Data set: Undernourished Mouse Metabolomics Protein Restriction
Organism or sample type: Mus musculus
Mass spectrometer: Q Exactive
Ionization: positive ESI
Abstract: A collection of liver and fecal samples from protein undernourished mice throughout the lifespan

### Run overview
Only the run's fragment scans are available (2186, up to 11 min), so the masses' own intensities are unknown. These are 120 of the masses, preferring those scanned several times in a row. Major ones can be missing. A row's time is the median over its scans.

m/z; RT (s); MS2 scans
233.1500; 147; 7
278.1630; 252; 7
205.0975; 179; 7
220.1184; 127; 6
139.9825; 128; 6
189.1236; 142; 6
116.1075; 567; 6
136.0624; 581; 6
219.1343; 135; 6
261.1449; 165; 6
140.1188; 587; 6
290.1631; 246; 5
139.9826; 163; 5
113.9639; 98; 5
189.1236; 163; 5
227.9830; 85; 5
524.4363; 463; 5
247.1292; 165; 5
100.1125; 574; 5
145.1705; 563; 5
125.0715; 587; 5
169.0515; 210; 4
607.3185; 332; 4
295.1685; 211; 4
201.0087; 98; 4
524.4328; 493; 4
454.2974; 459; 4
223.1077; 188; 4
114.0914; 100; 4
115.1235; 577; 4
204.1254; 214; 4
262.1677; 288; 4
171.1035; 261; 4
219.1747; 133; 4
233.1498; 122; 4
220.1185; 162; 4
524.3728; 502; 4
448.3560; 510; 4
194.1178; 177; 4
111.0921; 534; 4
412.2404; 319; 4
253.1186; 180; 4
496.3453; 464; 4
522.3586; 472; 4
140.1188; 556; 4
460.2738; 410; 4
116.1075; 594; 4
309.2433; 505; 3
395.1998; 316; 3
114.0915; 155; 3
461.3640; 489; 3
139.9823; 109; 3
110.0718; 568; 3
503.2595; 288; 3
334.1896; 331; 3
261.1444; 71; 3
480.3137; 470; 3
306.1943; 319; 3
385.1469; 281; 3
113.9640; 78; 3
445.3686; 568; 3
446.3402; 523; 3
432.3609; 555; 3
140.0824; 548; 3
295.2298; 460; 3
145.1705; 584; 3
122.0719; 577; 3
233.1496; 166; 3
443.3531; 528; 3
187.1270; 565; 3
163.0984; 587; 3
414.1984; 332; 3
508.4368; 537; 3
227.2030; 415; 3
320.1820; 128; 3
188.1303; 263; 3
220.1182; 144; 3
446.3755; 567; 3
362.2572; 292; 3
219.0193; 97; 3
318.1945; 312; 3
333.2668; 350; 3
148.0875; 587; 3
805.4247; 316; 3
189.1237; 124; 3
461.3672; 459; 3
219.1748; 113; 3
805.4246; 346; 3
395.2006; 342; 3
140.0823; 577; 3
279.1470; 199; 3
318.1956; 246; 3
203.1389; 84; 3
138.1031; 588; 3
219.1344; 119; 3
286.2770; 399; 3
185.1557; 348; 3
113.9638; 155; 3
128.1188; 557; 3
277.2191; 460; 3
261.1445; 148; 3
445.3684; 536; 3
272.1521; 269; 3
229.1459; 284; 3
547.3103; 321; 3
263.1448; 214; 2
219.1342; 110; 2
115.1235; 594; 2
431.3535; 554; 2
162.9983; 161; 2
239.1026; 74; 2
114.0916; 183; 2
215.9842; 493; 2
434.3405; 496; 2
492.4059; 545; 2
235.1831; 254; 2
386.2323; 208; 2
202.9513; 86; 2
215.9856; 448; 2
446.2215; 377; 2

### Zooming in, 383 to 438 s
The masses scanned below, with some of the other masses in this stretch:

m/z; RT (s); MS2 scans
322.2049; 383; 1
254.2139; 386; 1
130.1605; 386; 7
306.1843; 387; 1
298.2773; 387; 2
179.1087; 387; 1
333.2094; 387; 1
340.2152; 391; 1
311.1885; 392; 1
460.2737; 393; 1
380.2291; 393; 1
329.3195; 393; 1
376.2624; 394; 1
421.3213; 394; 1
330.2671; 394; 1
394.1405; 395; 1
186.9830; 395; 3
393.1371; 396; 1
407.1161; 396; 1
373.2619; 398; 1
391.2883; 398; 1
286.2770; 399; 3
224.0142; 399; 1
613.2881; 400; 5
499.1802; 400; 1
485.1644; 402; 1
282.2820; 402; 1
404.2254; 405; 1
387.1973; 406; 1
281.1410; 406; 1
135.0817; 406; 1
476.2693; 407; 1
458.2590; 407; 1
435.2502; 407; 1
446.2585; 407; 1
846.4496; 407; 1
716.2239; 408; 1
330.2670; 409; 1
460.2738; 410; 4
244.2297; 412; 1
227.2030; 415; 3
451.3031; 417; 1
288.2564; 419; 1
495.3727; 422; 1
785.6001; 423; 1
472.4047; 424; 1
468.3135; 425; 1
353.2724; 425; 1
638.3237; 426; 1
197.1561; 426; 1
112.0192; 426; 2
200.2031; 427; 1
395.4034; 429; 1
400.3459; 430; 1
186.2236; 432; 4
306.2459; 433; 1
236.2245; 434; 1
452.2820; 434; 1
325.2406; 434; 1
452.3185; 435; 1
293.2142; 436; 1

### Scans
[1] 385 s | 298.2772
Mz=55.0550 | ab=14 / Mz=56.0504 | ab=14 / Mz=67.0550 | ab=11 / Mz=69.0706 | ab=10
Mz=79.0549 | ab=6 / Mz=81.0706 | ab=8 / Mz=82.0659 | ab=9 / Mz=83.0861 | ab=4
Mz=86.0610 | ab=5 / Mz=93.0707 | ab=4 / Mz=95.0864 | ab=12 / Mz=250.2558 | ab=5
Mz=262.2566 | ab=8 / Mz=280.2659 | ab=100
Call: Tentative composition C18H36NO2+. This scan alone may not settle the call. Confidence 0.80.
Assigned peaks: 55.0550 C4H7+ | 56.0504 C3H6N+ | 67.0550 C5H7+ | 69.0706 C5H9+ | 79.0549 C6H7+ | 81.0706 C6H9+ | 82.0659 C5H8N+ | 83.0861 C6H11+ | 86.0610 C4H8NO+ | 93.0707 C7H9+ | 95.0864 C7H11+ | 250.2558 C17H32N+ | 280.2659 C18H34NO+

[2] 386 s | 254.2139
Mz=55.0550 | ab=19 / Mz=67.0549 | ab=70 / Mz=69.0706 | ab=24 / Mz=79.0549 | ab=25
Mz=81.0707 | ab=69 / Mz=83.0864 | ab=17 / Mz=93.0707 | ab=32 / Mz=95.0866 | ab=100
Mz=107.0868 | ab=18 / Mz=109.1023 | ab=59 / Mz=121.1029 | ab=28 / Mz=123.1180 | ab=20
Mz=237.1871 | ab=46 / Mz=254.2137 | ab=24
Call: Tentative composition C15H28NO2+. May be an in-source fragment. Confidence 0.50.
Assigned peaks: 55.0550 C4H7+ | 67.0549 C5H7+ | 69.0706 C5H9+ | 79.0549 C6H7+ | 81.0707 C6H9+ | 83.0864 C6H11+ | 93.0707 C7H9+ | 95.0866 C7H11+ | 107.0868 C8H11+ | 109.1023 C8H13+ | 121.1029 C9H13+ | 123.1180 C9H15+ | 237.1871 C15H25O2+ | 254.2137 C15H28NO2+ precursor

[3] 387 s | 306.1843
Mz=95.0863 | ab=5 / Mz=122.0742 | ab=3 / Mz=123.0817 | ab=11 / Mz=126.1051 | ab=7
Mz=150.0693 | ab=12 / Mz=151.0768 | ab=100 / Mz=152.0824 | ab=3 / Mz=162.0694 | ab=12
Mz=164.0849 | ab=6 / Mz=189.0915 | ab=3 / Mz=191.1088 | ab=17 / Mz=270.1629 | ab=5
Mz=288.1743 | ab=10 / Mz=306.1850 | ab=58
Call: Mass differences fit H2O to 288.1743. Tentative formulas, best first: C15H29ClNO3+ 0.11.

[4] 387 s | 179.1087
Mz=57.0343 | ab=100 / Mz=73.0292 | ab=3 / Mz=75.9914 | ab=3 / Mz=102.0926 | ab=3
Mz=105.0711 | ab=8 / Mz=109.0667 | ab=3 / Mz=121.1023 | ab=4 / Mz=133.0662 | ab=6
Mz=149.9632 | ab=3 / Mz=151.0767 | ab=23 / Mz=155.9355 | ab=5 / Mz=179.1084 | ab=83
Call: Likely formula C11H14O2 ([M+H]+, ion C11H15O2+). This scan alone may not settle the call. Confidence 0.82.
Ranked candidates for C11H14O2 [M+H]+: 1-(4-ethoxyphenyl)propan-1-one, CCOc1ccc(C(=O)CC)cc1 16% | 5-phenylvaleric acid, O=C(O)CCCCc1ccccc1 4% | other 80%
Assigned peaks: 57.0343 C3H5O+ | 105.0711 C8H9+ | 133.0662 C9H9O+ | 151.0767 C9H11O2+ | 179.1084 C11H15O2+ precursor

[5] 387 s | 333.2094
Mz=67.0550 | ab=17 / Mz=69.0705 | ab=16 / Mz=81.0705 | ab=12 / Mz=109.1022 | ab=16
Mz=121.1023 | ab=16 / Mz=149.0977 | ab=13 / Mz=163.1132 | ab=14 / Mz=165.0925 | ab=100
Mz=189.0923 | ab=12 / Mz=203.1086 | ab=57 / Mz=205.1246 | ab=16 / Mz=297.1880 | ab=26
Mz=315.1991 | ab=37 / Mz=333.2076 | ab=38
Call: The ion is C20H29O4+. This scan alone may not settle the call. Confidence 0.93.
Assigned peaks: 67.0550 C5H7+ | 69.0705 C5H9+ | 81.0705 C6H9+ | 109.1022 C8H13+ | 121.1023 C9H13+ | 149.0977 C10H13O+ | 163.1132 C11H15O+ | 165.0925 C10H13O2+ | 189.0923 C12H13O2+ | 203.1086 C13H15O2+ | 205.1246 C13H17O2+ | 297.1880 C20H25O2+ | 315.1991 C20H27O3+ | 333.2076 C20H29O4+ precursor

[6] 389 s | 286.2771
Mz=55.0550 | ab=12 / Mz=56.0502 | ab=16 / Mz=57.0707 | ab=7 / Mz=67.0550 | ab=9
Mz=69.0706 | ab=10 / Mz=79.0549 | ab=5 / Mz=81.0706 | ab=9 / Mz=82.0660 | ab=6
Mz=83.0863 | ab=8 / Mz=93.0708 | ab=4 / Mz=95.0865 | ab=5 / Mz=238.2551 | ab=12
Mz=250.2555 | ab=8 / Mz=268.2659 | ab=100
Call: Likely formula C17H35NO2 ([M+H]+, ion C17H36NO2+). This scan alone may not settle the call. Confidence 0.83.
Assigned peaks: 55.0550 C4H7+ | 56.0502 C3H6N+ | 57.0707 C4H9+ | 67.0550 C5H7+ | 69.0706 C5H9+ | 79.0549 C6H7+ | 81.0706 C6H9+ | 82.0660 C5H8N+ | 83.0863 C6H11+ | 95.0865 C7H11+ | 238.2551 C16H32N+ | 250.2555 C17H32N+ | 268.2659 C17H34NO+

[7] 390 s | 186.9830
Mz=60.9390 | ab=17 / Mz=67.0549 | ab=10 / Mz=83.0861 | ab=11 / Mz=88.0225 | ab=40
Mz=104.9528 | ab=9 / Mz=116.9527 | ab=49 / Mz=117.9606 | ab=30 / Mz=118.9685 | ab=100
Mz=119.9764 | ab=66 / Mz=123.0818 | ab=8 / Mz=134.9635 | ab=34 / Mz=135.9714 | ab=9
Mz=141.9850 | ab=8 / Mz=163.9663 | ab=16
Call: Reads as inorganic or metal-containing ion. Confidence 0.80.

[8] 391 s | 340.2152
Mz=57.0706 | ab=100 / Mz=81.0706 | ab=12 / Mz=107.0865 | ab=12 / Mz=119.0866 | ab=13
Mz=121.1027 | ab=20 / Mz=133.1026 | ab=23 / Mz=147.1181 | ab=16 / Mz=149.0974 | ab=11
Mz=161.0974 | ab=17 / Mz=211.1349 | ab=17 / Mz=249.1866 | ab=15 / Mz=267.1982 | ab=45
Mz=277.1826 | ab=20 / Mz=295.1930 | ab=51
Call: The ion is C18H30NO5+. This scan alone may not settle the call. Confidence 0.96.
Assigned peaks: 57.0706 C4H9+ | 81.0706 C6H9+ | 107.0865 C8H11+ | 119.0866 C9H11+ | 121.1027 C9H13+ | 133.1026 C10H13+ | 147.1181 C11H15+ | 149.0974 C10H13O+ | 161.0974 C11H13O+ | 211.1349 C12H19O3+ | 249.1866 C16H25O2+ | 267.1982 C16H27O3+ | 277.1826 C17H25O3+ | 295.1930 C17H27O4+

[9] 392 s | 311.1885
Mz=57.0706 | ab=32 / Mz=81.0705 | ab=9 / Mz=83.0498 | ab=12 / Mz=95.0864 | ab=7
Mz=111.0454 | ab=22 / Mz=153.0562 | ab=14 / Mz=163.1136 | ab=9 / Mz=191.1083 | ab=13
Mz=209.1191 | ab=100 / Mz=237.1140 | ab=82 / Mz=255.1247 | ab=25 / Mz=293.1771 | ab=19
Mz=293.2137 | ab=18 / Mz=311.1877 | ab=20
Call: Likely formula C17H26O5 ([M+H]+, ion C17H27O5+). Confidence 0.87.
Assigned peaks: 57.0706 C4H9+ | 81.0705 C6H9+ | 83.0498 C5H7O+ | 95.0864 C7H11+ | 111.0454 C6H7O2+ | 153.0562 C8H9O3+ | 163.1136 C11H15O+ | 191.1083 C12H15O2+ | 209.1191 C12H17O3+ | 237.1140 C13H17O4+ | 255.1247 C13H19O5+ | 293.1771 C17H25O4+ | 311.1877 C17H27O5+ precursor

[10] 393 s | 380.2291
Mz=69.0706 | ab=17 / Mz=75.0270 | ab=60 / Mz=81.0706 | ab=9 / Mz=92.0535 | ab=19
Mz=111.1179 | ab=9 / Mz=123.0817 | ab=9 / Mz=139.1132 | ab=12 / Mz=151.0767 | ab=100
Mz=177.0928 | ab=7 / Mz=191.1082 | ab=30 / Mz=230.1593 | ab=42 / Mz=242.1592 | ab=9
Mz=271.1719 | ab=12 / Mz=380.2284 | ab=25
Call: Likely formula C21H33NO3S ([M+H]+, ion C21H34NO3S+). Confidence 0.91. Class: Benzopyrans. This scan alone may not settle the call.
Ranked candidates for C21H33NO3S [M+H]+: CSCCNC(=O)C(C)CCCC1(C)CCc2cc(O)c(C)c(C)c2O1 (in silico) 19% | other 81%
Assigned peaks: 69.0706 C5H9+ | 75.0270 C3H7S+ | 81.0706 C6H9+ | 92.0535 C3H10NS+ | 111.1179 C8H15+ | 123.0817 C8H11O+ | 139.1132 C9H15O+ | 151.0767 C9H11O2+ | 230.1593 C12H24NOS+ | 242.1592 C13H24NOS+ | 380.2284 C21H34NO3S+ precursor

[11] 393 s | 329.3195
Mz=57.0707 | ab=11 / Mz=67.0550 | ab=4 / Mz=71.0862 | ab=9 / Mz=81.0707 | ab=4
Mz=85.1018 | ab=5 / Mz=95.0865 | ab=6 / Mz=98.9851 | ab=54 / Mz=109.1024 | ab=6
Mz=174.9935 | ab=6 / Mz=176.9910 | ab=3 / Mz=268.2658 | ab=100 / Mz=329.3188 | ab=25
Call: [M+H]+ of C19H40N2O2; a weak lead is N,N-dimethyl-3-(tetradecanoylamino)propan-1-amine oxide, CCCCCCCCCCCCCC(=O)NCCC[N+](C)(C)[O-] or something close to it. This scan alone may not settle the call. Confidence 0.57.
Assigned peaks: 57.0707 C4H9+ | 67.0550 C5H7+ | 71.0862 C5H11+ | 85.1018 C6H13+ | 95.0865 C7H11+ | 109.1024 C8H13+ | 268.2658 C17H34NO+ | 329.3188 C19H41N2O2+ precursor

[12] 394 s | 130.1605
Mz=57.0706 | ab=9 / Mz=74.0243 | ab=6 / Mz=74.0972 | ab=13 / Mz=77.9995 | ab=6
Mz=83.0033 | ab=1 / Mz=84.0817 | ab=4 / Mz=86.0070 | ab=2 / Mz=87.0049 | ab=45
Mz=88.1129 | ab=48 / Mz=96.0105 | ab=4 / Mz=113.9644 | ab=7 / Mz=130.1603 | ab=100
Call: The ion is C8H20N+. Confidence 0.98. Class: Organonitrogen compounds. This scan alone may not settle the call.
Assigned peaks: 57.0706 C4H9+ | 74.0972 C4H12N+ | 88.1129 C5H14N+ | 130.1603 C8H20N+ precursor

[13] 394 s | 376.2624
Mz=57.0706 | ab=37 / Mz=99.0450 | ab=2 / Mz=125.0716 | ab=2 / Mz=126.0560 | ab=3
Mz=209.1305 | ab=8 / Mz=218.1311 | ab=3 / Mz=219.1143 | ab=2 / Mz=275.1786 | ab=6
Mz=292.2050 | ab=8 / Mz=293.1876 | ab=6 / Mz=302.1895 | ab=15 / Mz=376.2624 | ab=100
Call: [M+H]+ of C21H33N3O3, probably CC(C)(C)C(=O)Nc1cc(NC(=O)C(C)(C)C)cc(NC(=O)C(C)(C)C)c1. Confidence 0.75. Class: Benzene and substituted derivatives.
Ranked candidates for C21H33N3O3 [M+H]+: CC(C)(C)C(=O)Nc1cc(NC(=O)C(C)(C)C)cc(NC(=O)C(C)(C)C)c1 75% | other 25%
Assigned peaks: 57.0706 C4H9+ | 99.0450 C5H7O2+ | 125.0716 C6H9N2O+ | 126.0560 C6H8NO2+ | 209.1305 C11H17N2O2+ | 219.1143 C12H15N2O2+ | 275.1786 C16H23N2O2+ | 302.1895 C17H24N3O2+ | 376.2624 C21H34N3O3+ precursor

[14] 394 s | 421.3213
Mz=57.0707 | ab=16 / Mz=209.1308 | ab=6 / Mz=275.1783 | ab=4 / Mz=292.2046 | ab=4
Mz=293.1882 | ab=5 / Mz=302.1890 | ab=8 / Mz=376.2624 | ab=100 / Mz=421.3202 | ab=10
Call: Mass differences fit C2H7N to 376.2624. By mass alone: 57.0707 C4H9+.

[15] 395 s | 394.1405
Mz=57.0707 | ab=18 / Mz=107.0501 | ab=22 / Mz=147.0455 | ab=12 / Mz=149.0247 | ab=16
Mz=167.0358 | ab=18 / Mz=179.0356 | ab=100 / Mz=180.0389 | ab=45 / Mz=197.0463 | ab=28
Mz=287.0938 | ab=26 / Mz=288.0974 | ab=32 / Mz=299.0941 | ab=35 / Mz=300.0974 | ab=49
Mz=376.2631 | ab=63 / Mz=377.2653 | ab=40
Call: Tentative composition C23H21O6+. What was isolated is the M+1 isotope of that ion. Confidence 0.72.

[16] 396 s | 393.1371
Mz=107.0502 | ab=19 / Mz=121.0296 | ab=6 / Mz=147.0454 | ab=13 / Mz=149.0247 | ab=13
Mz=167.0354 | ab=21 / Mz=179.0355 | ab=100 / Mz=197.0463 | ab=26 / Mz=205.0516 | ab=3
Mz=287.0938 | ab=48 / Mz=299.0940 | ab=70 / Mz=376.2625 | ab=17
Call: Likely formula C23H20O6 ([M+H]+, ion C23H21O6+). This scan alone may not settle the call. Confidence 0.89.
Ranked candidates for C23H20O6 [M+H]+: COc1cc(O)c(Cc2ccccc2O)c(O)c1C(=O)C=Cc1ccc(O)cc1 13% | other 87%
Assigned peaks: 107.0502 C7H7O+ | 121.0296 C7H5O2+ | 147.0454 C9H7O2+ | 149.0247 C8H5O3+ | 167.0354 C8H7O4+ | 179.0355 C9H7O4+ | 197.0463 C9H9O5+ | 287.0938 C16H15O5+ | 299.0940 C17H15O5+

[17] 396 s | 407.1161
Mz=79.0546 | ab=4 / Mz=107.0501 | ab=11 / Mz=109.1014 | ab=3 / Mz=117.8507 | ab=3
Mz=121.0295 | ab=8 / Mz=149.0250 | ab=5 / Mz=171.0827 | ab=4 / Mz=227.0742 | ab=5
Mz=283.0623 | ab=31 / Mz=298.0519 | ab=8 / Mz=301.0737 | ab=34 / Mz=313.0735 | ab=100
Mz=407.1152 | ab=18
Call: Likely formula C23H18O7 ([M+H]+, ion C23H19O7+). This scan alone may not settle the call. Confidence 0.76.
Assigned peaks: 107.0501 C7H7O+ | 121.0295 C7H5O2+ | 149.0250 C8H5O3+ | 283.0623 C16H11O5+ | 301.0737 C16H13O6+ | 313.0735 C17H13O6+ | 407.1152 C23H19O7+ precursor

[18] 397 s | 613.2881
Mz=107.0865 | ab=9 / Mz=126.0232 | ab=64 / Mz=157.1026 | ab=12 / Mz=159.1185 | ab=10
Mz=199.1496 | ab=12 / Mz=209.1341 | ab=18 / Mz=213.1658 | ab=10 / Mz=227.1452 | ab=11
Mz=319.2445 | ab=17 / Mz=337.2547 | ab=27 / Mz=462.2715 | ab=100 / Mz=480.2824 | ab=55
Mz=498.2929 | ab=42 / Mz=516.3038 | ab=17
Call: [M+NH4]+ of C26H45NO10S2; a weak lead is 3-Sulfocholyltaurine, CC(CCC(=O)NCCS(=O)(=O)O)C1CCC2C3C(O)CC4CC(OS(=O)(=O)O)CCC4(C)C3CC(O)C12C or something close to it. Confidence 0.52. Class: Steroids and steroid derivatives.
Ranked candidates for C26H45NO10S2 [M+NH4]+: 3-Sulfocholyltaurine, CC(CCC(=O)NCCS(=O)(=O)O)C1CCC2C3C(O)CC4CC(OS(=O)(=O)O)CCC4(C)C3CC(O)C12C 26% | CC(CCC(=O)NCCS(=O)(=O)O)C1CCC2C3C(OS(=O)(=O)O)CC4CC(O)CCC4(C)C3CC(O)C12C 16% | other 58%
Assigned peaks: 107.0865 C8H11+ | 126.0232 C2H8NO3S+ | 157.1026 C12H13+ | 159.1185 C12H15+ | 498.2929 C23H48NO6S2+ | 516.3038 C26H46NO7S+

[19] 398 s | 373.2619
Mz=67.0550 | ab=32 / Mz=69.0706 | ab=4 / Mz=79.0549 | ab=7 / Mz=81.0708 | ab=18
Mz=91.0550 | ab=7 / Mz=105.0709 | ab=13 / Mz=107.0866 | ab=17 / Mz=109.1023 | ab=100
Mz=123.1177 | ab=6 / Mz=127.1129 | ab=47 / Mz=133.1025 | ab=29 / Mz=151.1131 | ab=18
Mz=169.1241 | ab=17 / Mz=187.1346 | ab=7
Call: The ion is C20H37O6+. Confidence 1.00.
Ranked candidates: verbalactone, CCCCCC1CC(O)CC(=O)OC(CCCCC)CC(O)CC(=O)O1 as [M+H]+ 9% | 4-Hydroxy-10-methyl-2-oxecanone, CC1CCCCCC(O)CC(=O)O1 as [2M+H]+ 4% | 4-hydroxy-6-(3-methylbutyl)oxan-2-one, CC(C)CCC1CC(O)CC(=O)O1 as [2M+H]+ 4% | 4-hydroxy-6-pentyloxan-2-one, CCCCCC1CC(O)CC(=O)O1 as [2M+H]+ 3% | other 80%
Assigned peaks: 67.0550 C5H7+ | 69.0706 C5H9+ | 79.0549 C6H7+ | 81.0708 C6H9+ | 91.0550 C7H7+ | 105.0709 C8H9+ | 107.0866 C8H11+ | 109.1023 C8H13+ | 123.1177 C9H15+ | 127.1129 C8H15O+ | 133.1025 C10H13+ | 151.1131 C10H15O+ | 169.1241 C10H17O2+ | 187.1346 C10H19O3+

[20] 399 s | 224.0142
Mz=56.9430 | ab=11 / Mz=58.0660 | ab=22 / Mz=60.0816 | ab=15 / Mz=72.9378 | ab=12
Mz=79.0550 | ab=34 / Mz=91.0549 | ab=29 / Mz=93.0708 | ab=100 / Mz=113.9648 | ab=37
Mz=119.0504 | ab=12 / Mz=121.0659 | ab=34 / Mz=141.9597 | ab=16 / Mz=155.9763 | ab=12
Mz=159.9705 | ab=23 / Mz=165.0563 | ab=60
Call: No annotation.

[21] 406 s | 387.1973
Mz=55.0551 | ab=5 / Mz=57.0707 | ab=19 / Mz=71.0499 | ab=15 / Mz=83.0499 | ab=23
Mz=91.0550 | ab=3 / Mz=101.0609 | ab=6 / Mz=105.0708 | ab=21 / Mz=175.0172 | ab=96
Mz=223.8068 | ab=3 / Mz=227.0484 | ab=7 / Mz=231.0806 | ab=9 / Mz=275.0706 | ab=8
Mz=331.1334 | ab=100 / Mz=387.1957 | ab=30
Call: Mass differences fit C4H8 to 331.1334. Tentative formulas, best first: C26H27O3+ 0.67. If C26H27O3+: fragment formulas: 331.1334 C22H19O3+, 275.0706 C18H11O3+, 231.0806 C17H11O+, 105.0708 C8H9+, 101.0609 C5H9O2+, 83.0499 C5H7O+, 71.0499 C4H7O+, 57.0707 C4H9+, 55.0551 C4H7+.

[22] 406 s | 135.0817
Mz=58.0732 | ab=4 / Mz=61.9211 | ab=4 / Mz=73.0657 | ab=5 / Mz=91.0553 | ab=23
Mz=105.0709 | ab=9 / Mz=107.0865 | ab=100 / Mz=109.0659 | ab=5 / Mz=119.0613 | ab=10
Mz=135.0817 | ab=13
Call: Likely formula C9H10O ([M+H]+, ion C9H11O+). This scan alone may not settle the call. Confidence 0.73.
Ranked candidates for C9H10O [M+H]+: 3,4-Dimethylbenzaldehyde, Cc1ccc(C=O)cc1C 12% | 2,4-Dimethylbenzaldehyde, Cc1ccc(C=O)c(C)c1 6% | 3,5-Dimethylbenzaldehyde, Cc1cc(C)cc(C=O)c1 4% | other 78%
Assigned peaks: 91.0553 C7H7+ | 105.0709 C8H9+ | 107.0865 C8H11+ | 109.0659 C7H9O+ | 135.0817 C9H11O+ precursor

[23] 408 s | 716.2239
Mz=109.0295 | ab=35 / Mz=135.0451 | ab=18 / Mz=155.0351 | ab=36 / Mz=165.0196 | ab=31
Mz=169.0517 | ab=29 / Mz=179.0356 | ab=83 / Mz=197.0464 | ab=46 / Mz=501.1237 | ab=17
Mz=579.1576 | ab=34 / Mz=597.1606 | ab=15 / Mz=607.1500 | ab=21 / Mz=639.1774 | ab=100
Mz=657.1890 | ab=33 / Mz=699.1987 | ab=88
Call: The ion is C34H38NO16+. Confidence 0.99.
Assigned peaks: 109.0295 C6H5O2+ | 135.0451 C8H7O2+ | 155.0351 C7H7O4+ | 165.0196 C8H5O4+ | 179.0356 C9H7O4+ | 197.0464 C9H9O5+ | 501.1237 C21H25O14+ | 597.1606 C30H29O13+ | 607.1500 C31H27O13+ | 639.1774 C32H31O14+ | 657.1890 C32H33O15+ | 699.1987 C34H35O16+

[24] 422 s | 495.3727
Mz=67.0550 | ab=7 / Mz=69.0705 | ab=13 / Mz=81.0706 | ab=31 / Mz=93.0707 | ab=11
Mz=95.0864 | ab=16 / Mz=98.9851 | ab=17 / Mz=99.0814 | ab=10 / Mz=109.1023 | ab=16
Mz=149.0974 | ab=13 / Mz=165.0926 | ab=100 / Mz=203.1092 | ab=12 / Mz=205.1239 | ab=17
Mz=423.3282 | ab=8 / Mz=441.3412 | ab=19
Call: Likely formula C29H50O6 ([M+H]+, ion C29H51O6+). Confidence 0.92. Class: Prenol lipids.
Assigned peaks: 67.0550 C5H7+ | 69.0705 C5H9+ | 81.0706 C6H9+ | 93.0707 C7H9+ | 95.0864 C7H11+ | 99.0814 C6H11O+ | 109.1023 C8H13+ | 149.0974 C10H13O+ | 165.0926 C10H13O2+ | 203.1092 C13H15O2+ | 205.1239 C13H17O2+ | 423.3282 C29H43O2+ | 441.3412 C29H45O3+

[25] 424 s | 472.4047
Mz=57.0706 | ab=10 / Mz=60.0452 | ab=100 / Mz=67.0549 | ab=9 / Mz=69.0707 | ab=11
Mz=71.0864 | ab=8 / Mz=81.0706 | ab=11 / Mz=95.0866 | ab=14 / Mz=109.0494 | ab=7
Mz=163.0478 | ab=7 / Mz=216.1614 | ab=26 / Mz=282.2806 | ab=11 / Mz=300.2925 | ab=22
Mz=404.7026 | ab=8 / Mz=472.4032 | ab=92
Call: Tentatively the lipid Cer 27:1;O4 (C27H53NO5, [M+H]+). This scan alone may not settle the call. Confidence 0.60.
Assigned peaks: 57.0706 C4H9+ | 60.0452 C2H6NO+ | 67.0549 C5H7+ | 69.0707 C5H9+ | 71.0864 C5H11+ | 81.0706 C6H9+ | 95.0866 C7H11+ | 109.0494 C3H9O4+ | 216.1614 C11H22NO3+ | 282.2806 C18H36NO+ | 300.2925 C18H38NO2+ | 472.4032 C27H54NO5+ precursor

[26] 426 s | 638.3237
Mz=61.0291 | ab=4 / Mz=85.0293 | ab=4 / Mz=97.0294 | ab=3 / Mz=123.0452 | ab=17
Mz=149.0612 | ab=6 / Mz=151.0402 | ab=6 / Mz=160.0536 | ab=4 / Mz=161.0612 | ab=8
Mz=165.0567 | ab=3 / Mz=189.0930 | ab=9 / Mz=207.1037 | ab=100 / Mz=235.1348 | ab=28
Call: Likely formula C32H44O12 ([M+NH4]+, ion C32H48NO12+). Confidence 0.94.
Assigned peaks: 61.0291 C2H5O2+ | 85.0293 C4H5O2+ | 123.0452 C7H7O2+ | 149.0612 C9H9O2+ | 151.0402 C8H7O3+ | 161.0612 C10H9O2+ | 189.0930 C12H13O2+ | 207.1037 C12H15O3+ | 235.1348 C14H19O3+

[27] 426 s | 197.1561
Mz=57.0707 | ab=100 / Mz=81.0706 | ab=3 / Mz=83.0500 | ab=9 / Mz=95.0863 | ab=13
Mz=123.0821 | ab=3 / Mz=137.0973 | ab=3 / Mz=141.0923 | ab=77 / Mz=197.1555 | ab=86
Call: Tentative composition C12H21O2+. This scan alone may not settle the call. Confidence 0.51.
Ranked candidates for C12H20O2 [M+H]+: 2-tert-butyl-5,5-dimethylcyclohexane-1,3-dione, CC1(C)CC(=O)C(C(C)(C)C)C(=O)C1 20% | 5,5-dimethyl-3-(2-methylpropoxy)cyclohex-2-en-1-one, CC(C)COC1=CC(=O)CC(C)(C)C1 3% | other 77%
Assigned peaks: 57.0707 C4H9+ | 83.0500 C5H7O+ | 95.0863 C7H11+ | 141.0923 C8H13O2+ | 197.1555 C12H21O2+ precursor

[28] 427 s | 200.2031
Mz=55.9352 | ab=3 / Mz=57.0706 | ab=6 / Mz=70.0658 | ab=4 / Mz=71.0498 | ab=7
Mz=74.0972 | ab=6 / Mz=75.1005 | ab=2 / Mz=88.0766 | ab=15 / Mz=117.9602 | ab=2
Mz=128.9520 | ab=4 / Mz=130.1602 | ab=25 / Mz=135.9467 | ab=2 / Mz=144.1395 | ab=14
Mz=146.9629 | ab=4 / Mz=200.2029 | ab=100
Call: Likely formula C12H25NO ([M+H]+, ion C12H26NO+). This scan alone may not settle the call. Confidence 0.80.
Ranked candidates for C12H25NO [M+H]+: N,N-dibutylbutanamide, CCCCN(CCCC)C(=O)CCC 35% | other 65%
Assigned peaks: 57.0706 C4H9+ | 70.0658 C4H8N+ | 71.0498 C4H7O+ | 74.0972 C4H12N+ | 88.0766 C4H10NO+ | 130.1602 C8H20N+ | 144.1395 C8H18NO+ | 200.2029 C12H26NO+ precursor

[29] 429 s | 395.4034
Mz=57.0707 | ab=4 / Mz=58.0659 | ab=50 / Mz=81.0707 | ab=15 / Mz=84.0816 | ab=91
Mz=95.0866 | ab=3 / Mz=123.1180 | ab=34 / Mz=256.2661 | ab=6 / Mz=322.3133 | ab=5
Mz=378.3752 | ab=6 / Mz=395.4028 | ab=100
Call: [M+H]+ of C25H50N2O; a weak lead is N-(2,2,6,6-tetramethylpiperidin-4-yl)hexadecanamide, CCCCCCCCCCCCCCCC(=O)NC1CC(C)(C)NC(C)(C)C1 or something close to it. This scan alone may not settle the call. Confidence 0.61.
Assigned peaks: 57.0707 C4H9+ | 58.0659 C3H8N+ | 81.0707 C6H9+ | 84.0816 C5H10N+ | 123.1180 C9H15+ | 256.2661 C16H34NO+ | 322.3133 C21H40NO+ | 378.3752 C25H48NO+ | 395.4028 C25H51N2O+ precursor

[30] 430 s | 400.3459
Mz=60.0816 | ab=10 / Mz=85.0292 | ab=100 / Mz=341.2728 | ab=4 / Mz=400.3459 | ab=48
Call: The ion is C23H46NO4+. Confidence 0.91. Class: Fatty Acyls. This scan alone may not settle the call.
Assigned peaks: 60.0816 C3H10N+ | 85.0292 C4H5O2+ | 341.2728 C20H37O4+ | 400.3459 C23H46NO4+ precursor

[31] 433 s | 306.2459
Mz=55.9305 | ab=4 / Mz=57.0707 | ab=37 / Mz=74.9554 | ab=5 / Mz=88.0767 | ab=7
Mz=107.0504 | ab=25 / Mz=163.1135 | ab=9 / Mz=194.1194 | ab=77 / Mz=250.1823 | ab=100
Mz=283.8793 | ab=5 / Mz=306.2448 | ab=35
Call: Tentative composition C16H36NO2S+. Confidence 0.59.
Assigned peaks: 57.0707 C4H9+ | 88.0767 C4H10NO+ | 194.1194 C8H20NO2S+ | 250.1823 C12H28NO2S+ | 306.2448 C16H36NO2S+ precursor

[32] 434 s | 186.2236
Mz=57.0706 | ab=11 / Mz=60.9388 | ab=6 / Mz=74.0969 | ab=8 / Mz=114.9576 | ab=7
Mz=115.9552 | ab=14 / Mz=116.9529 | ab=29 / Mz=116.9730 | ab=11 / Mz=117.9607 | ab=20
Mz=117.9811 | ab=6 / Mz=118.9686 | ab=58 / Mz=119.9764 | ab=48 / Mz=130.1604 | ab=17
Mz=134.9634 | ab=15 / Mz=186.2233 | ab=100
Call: The ion is C12H28N+. This scan alone may not settle the call. Some main peaks are unassigned, so the spectrum may be mixed.

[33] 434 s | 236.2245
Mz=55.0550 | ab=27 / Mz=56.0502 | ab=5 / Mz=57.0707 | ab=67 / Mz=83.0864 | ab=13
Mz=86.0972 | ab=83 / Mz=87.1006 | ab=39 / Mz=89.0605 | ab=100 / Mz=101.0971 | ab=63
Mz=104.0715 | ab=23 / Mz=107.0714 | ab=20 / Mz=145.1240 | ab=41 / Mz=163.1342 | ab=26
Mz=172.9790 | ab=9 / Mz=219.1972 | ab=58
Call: Tentative composition C12H30NO3+. This scan alone may not settle the call. Confidence 0.54.
Assigned peaks: 55.0550 C4H7+ | 57.0707 C4H9+ | 83.0864 C6H11+ | 101.0971 C6H13O+ | 107.0714 C4H11O3+ | 163.1342 C8H19O3+ | 219.1972 C12H27O3+

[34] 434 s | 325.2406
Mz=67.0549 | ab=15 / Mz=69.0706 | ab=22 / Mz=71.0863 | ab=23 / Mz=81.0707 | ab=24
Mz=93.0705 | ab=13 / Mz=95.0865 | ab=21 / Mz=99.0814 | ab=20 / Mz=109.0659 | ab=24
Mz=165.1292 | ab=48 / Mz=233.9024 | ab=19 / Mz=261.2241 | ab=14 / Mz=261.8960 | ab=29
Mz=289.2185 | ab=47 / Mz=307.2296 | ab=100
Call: Likely formula C19H32O4 ([M+H]+, ion C19H33O4+). Confidence 0.75.
Assigned peaks: 67.0549 C5H7+ | 69.0706 C5H9+ | 71.0863 C5H11+ | 81.0707 C6H9+ | 93.0705 C7H9+ | 95.0865 C7H11+ | 99.0814 C6H11O+ | 109.0659 C7H9O+ | 165.1292 C11H17O+ | 261.2241 C18H29O+ | 289.2185 C19H29O2+ | 307.2296 C19H31O3+

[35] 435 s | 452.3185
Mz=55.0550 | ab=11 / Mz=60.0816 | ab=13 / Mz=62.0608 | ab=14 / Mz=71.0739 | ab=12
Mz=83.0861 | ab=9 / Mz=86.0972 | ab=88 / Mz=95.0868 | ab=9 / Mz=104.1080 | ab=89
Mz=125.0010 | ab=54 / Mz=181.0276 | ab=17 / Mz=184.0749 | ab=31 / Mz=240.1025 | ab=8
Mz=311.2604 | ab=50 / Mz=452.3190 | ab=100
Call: Tentatively the lipid LPC O-14:1 (C22H46NO6P, [M+H]+). This scan alone may not settle the call. Confidence 0.52.
Assigned peaks: 55.0550 C4H7+ | 60.0816 C3H10N+ | 62.0608 C2H8NO+ | 83.0861 C6H11+ | 86.0972 C5H12N+ | 95.0868 C7H11+ | 104.1080 C5H14NO+ | 125.0010 C2H6O4P+ | 311.2604 C19H35O3+ | 452.3190 C22H47NO6P+ precursor

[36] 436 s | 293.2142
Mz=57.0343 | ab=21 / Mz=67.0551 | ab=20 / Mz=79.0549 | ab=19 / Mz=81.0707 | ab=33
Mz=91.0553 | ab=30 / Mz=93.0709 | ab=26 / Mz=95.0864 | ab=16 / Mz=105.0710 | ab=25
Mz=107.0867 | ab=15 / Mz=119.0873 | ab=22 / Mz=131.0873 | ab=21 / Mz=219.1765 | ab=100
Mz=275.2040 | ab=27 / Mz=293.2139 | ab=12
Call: The ion is C18H29O3+. This scan alone may not settle the call. Confidence 0.93.
Assigned peaks: 57.0343 C3H5O+ | 67.0551 C5H7+ | 79.0549 C6H7+ | 81.0707 C6H9+ | 91.0553 C7H7+ | 93.0709 C7H9+ | 95.0864 C7H11+ | 105.0710 C8H9+ | 107.0867 C8H11+ | 119.0873 C9H11+ | 131.0873 C10H11+ | 219.1765 C15H23O+ | 275.2040 C18H27O2+ | 293.2139 C18H29O3+ precursor

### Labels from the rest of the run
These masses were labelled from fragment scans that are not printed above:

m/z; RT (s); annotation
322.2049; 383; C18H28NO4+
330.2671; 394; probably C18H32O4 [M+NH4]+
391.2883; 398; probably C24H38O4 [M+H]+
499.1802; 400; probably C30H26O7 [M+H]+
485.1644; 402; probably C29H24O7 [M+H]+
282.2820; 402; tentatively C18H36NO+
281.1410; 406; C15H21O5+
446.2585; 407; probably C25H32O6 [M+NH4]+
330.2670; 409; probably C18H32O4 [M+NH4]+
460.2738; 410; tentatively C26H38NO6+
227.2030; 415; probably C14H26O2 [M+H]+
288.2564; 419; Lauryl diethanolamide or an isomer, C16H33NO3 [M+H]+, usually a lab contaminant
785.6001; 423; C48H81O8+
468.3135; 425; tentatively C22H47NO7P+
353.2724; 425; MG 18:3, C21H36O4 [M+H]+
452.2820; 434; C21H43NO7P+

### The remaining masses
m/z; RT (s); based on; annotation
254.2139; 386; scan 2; tentatively C15H28NO2+
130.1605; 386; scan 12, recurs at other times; probably C8H20N+ (perhaps background, or a peak's tail)
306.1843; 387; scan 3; unknown
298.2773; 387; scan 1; tentatively C18H36NO2+
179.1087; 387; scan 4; probably C11H14O2 [M+H]+
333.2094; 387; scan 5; probably C20H29O4+
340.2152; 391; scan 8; probably C18H30NO5+
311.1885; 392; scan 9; probably C17H26O5 [M+H]+
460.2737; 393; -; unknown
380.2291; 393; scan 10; probably C21H33NO3S [M+H]+
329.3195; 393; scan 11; tentatively N,N-dimethyl-3-(tetradecanoylamino)propan-1-amine oxide or an isomer, C19H40N2O2 [M+H]+, usually a lab contaminant
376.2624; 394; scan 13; likely CC(C)(C)C(=O)Nc1cc(NC(=O)C(C)(C)C)cc(NC(=O)C(C)(C)C)c1, C21H33N3O3 [M+H]+, usually a lab contaminant
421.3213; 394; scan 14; unknown
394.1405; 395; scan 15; perhaps an isotope peak of C23H21O6+
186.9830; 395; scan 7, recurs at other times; probably an inorganic or metal-containing ion (perhaps background, or a peak's tail)
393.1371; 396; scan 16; probably C23H20O6 [M+H]+
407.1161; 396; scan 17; probably C23H18O7 [M+H]+
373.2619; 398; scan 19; C20H37O6+
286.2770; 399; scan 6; probably C17H35NO2 [M+H]+
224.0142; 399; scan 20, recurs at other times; unknown (perhaps background, or a peak's tail)
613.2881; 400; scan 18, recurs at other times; tentatively 3-Sulfocholyltaurine or an isomer, C26H45NO10S2 [M+NH4]+ (perhaps background, or a peak's tail)
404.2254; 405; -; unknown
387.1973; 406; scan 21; unknown
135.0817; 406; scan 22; probably C9H10O [M+H]+
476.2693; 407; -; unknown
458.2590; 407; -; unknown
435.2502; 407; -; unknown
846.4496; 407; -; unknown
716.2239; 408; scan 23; C34H38NO16+
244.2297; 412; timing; probably [M+NH4]+ of the molecule that gives 227.2030 (C14H26O2)
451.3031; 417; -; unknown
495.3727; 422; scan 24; probably C29H50O6 [M+H]+
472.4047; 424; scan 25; tentatively Cer 27:1;O4, C27H53NO5 [M+H]+
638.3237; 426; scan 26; probably C32H44O12 [M+NH4]+
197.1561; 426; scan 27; tentatively C12H21O2+
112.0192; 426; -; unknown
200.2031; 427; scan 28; probably C12H25NO [M+H]+
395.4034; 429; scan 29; tentatively N-(2,2,6,6-tetramethylpiperidin-4-yl)hexadecanamide or an isomer, C25H50N2O [M+H]+, usually a lab contaminant
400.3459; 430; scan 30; probably C23H46NO4+
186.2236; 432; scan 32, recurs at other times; probably C12H28N+ (the spectrum may be mixed) (perhaps background, or a peak's tail)
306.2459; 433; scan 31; tentatively C16H36NO2S+
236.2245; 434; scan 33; tentatively C12H30NO3+
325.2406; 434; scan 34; probably C19H32O4 [M+H]+
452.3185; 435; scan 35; tentatively LPC O-14:1, C22H46NO6P [M+H]+
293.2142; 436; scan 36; probably C18H29O3+

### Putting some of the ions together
- At 415 s, 2 masses probably come from one molecule, C14H26O2: 227.2030 [M+H]+ and 244.2297 [M+NH4]+.